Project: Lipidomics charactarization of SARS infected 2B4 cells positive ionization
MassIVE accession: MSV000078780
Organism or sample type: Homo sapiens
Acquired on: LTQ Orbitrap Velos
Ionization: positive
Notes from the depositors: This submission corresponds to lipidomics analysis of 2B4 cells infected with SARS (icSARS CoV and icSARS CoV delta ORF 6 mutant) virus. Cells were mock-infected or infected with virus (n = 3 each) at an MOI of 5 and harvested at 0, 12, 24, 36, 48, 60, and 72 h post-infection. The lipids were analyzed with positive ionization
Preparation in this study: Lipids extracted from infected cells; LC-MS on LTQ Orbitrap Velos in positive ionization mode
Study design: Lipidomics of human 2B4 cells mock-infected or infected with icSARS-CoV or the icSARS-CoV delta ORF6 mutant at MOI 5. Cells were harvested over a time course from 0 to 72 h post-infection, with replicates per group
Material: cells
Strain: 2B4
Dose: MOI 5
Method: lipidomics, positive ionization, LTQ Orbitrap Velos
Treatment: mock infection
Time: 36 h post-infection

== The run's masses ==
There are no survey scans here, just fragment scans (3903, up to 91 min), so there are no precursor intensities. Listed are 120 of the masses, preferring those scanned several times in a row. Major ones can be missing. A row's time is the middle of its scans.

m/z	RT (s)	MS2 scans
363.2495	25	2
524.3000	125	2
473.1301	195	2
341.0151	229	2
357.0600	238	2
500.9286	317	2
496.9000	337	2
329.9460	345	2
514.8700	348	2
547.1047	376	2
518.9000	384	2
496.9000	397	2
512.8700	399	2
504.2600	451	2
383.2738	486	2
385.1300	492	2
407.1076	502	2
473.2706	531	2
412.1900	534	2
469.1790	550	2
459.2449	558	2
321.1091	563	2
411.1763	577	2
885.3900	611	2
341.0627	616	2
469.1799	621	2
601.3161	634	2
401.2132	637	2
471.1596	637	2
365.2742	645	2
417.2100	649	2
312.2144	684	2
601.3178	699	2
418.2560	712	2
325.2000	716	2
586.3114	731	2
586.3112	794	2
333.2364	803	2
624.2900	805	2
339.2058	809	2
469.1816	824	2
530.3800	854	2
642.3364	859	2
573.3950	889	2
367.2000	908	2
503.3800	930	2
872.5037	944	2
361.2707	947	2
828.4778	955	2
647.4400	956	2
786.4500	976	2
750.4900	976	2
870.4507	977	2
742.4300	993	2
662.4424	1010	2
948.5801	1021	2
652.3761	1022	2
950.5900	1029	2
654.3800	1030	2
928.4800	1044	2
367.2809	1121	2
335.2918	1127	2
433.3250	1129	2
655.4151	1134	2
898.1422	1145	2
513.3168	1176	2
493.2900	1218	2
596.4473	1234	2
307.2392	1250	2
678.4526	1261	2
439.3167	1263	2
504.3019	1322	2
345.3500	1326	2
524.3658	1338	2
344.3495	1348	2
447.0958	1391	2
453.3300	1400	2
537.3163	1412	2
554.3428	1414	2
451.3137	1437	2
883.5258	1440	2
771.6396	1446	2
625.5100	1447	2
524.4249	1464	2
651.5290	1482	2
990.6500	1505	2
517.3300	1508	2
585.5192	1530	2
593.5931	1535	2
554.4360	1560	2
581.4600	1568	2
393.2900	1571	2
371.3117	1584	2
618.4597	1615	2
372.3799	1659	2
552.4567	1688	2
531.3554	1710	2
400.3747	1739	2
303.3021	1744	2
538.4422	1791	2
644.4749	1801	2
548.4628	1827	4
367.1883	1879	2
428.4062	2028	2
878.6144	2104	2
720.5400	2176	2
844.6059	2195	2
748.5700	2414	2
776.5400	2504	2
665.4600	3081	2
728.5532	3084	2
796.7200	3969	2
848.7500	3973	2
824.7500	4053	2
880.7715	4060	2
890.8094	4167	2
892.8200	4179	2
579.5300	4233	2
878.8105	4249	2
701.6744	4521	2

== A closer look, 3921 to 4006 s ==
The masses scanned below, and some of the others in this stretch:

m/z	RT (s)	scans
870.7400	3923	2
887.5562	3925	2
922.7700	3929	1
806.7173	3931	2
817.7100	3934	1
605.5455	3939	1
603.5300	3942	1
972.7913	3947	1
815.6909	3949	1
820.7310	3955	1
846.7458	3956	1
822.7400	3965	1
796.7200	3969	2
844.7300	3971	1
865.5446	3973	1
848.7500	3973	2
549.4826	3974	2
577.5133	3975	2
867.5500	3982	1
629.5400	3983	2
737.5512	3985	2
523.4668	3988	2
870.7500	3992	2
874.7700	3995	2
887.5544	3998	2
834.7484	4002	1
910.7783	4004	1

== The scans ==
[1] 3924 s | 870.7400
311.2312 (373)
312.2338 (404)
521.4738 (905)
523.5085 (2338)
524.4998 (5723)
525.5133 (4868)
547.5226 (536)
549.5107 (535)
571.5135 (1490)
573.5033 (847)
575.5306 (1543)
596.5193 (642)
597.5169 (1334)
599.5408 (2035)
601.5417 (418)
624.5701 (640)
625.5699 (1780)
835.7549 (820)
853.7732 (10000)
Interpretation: Tentative composition C55H98NO6+. The selected precursor is its M+2 isotope peak.

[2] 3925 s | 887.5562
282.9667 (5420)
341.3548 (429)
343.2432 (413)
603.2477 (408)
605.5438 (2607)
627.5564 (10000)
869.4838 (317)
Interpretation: C45H85NaO13P+; most likely C45H85O13P as [M+Na]+. No structure assigned. Class: Glycerophospholipids. A better scan would help confirm this.

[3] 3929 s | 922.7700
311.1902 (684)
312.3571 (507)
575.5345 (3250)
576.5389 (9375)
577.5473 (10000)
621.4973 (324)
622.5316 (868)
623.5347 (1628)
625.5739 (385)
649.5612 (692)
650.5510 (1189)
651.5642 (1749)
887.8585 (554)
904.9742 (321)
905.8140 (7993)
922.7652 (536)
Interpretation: Tentative composition C59H102NO6+. The selected precursor is its M+2 isotope peak.

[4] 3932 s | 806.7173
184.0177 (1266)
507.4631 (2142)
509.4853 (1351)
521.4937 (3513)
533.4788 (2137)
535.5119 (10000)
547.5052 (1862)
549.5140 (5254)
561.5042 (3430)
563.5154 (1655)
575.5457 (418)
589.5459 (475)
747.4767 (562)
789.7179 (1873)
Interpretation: Peaks explained: 561.5042 C33H69O6+, 547.5052 C36H67O3+. Tentative composition C50H96NO6+.

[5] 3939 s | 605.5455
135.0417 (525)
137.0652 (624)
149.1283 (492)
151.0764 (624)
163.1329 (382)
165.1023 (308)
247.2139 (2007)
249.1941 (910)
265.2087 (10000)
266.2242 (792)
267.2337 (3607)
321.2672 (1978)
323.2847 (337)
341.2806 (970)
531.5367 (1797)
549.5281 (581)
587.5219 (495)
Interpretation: Tentative composition C39H73O4+.

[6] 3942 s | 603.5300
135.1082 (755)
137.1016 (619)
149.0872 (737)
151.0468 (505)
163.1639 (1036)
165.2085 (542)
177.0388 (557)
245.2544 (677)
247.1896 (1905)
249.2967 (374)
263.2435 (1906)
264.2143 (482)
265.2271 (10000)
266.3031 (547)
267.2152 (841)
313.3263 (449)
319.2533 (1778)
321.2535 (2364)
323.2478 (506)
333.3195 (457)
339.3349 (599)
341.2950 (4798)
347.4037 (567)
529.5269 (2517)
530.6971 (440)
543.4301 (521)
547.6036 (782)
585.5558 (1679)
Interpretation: Tentative composition C39H71O4+. A better scan would help confirm this.

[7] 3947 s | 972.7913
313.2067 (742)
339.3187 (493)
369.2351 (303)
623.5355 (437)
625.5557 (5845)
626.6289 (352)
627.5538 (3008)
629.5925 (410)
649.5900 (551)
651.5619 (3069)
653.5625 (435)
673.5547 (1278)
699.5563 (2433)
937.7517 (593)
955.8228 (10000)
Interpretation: Tentative composition C63H106NO6+. A better scan would help confirm this.

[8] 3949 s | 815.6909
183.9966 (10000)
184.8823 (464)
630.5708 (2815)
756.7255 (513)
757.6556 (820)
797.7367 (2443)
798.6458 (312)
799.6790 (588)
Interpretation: Tentative composition C47H96N2O6P+. A better scan would help confirm this. Some main peaks are unassigned, so the spectrum may be mixed.

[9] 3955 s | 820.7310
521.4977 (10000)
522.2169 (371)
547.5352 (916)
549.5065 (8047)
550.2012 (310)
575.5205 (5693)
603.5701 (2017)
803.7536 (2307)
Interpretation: Ion formula C51H98NO6+; adduct and structure open. A better scan would help confirm this.

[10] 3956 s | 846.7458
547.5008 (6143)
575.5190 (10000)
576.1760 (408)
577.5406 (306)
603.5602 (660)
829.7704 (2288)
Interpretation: Tentative composition C53H100NO6+.

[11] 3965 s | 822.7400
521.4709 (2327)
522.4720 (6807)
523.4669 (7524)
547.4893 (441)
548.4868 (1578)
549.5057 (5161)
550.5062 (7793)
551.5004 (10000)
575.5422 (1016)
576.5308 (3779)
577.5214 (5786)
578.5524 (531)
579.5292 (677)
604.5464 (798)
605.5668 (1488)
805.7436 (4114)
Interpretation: Tentative composition C51H98NO6+. The selected precursor is its M+2 isotope peak.

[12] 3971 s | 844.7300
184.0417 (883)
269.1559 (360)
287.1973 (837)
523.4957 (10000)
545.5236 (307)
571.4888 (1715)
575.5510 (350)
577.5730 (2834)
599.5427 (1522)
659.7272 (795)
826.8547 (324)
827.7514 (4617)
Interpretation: Tentative composition C53H98NO6+. A better scan would help confirm this.

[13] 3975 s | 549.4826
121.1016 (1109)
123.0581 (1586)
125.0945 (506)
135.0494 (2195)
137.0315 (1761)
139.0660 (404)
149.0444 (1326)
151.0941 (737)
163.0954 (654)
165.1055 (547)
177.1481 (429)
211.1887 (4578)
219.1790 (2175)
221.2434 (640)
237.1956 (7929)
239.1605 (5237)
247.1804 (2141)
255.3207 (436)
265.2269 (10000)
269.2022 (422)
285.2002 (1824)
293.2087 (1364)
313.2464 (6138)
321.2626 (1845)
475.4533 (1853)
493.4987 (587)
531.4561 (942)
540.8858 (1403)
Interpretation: Ion formula C35H65O4+; adduct and structure open. A better scan would help confirm this.

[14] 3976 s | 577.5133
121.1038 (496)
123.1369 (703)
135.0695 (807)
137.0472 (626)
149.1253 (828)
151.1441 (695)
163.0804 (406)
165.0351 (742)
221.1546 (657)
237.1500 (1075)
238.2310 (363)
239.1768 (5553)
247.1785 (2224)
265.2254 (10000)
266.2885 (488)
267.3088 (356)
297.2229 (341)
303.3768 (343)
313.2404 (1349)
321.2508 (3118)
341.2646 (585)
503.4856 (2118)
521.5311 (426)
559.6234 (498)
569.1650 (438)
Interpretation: Tentative composition C37H69O4+. A better scan would help confirm this.

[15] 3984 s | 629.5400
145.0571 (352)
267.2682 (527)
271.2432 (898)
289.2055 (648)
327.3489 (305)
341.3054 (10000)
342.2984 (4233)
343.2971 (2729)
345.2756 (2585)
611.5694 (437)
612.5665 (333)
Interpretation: Tentative formulas, best first: C36H73N2O6+ 0.23.

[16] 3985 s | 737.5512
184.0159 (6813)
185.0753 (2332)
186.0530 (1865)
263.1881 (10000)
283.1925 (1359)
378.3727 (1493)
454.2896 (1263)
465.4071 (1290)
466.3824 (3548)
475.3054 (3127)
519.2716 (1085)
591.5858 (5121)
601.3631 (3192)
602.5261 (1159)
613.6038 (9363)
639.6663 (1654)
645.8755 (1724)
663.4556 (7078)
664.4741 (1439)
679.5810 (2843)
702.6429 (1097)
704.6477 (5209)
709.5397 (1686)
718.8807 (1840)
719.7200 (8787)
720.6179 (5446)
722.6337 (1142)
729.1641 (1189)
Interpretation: Tentative composition C42H78N2O6P+. A better scan would help confirm this.

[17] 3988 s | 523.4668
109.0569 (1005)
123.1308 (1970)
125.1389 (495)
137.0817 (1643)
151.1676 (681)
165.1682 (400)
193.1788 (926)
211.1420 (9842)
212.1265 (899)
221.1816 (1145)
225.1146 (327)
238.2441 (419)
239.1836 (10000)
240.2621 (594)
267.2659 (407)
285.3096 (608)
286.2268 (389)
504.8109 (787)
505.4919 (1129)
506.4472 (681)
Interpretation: Ion formula C33H63O4+; adduct and structure open. A better scan would help confirm this.

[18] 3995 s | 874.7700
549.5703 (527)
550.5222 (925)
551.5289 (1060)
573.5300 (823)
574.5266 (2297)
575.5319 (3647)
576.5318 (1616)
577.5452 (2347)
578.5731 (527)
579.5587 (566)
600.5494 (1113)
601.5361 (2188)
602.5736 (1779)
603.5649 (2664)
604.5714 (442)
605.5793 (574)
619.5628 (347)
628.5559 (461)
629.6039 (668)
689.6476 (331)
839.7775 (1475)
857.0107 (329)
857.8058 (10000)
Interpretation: Tentative composition C55H102NO6+. The selected precursor is its M+2 isotope peak.

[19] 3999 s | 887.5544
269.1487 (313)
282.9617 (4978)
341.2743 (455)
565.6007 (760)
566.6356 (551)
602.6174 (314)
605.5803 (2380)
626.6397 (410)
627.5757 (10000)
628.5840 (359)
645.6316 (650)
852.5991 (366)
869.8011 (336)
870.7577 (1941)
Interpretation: Ion formula C45H85NaO13P+; adduct and structure open. A better scan would help confirm this.

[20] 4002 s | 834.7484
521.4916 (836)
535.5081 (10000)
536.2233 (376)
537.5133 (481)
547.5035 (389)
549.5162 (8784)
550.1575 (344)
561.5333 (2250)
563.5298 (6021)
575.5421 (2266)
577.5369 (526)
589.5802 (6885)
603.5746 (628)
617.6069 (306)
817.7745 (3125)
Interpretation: Ion formula C52H100NO6+; adduct and structure open. A better scan would help confirm this.

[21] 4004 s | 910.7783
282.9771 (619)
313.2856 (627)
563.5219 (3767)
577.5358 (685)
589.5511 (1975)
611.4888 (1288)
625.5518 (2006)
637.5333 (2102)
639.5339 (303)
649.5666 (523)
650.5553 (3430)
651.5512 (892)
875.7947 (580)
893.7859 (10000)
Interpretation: Ion formula C58H104NO6+; adduct and structure open. A better scan would help confirm this.

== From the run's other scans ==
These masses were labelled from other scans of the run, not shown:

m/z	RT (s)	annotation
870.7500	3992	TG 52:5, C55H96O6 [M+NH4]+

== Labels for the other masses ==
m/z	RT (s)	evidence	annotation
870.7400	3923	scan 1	perhaps an isotope peak of C55H98NO6+
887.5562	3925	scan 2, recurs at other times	probably C45H85O13P [M+Na]+ (perhaps background, or a peak's tail)
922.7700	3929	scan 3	perhaps an isotope peak of C59H102NO6+
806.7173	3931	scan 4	tentatively C50H96NO6+
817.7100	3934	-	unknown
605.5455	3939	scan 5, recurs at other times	tentatively C39H73O4+ (perhaps background, or a peak's tail)
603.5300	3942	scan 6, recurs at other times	tentatively C39H71O4+ (perhaps background, or a peak's tail)
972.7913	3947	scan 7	tentatively C63H106NO6+
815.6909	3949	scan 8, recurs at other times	tentatively C47H96N2O6P+ (the spectrum may be mixed) (perhaps background, or a peak's tail)
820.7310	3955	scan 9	probably C51H98NO6+
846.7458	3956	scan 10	tentatively C53H100NO6+
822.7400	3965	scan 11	perhaps an isotope peak of C51H98NO6+
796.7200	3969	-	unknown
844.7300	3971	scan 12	tentatively C53H98NO6+
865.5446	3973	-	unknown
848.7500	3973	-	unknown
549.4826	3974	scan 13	probably C35H65O4+
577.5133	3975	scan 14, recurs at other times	tentatively C37H69O4+ (perhaps background, or a peak's tail)
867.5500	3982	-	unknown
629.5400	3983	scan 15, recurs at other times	unknown (perhaps background, or a peak's tail)
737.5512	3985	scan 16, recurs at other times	tentatively C42H78N2O6P+ (perhaps background, or a peak's tail)
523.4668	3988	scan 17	probably C33H63O4+
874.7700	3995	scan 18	perhaps an isotope peak of C55H102NO6+
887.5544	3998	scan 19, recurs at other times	probably C45H85NaO13P+ (perhaps background, or a peak's tail)
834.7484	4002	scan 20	probably C52H100NO6+
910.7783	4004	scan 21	probably C58H104NO6+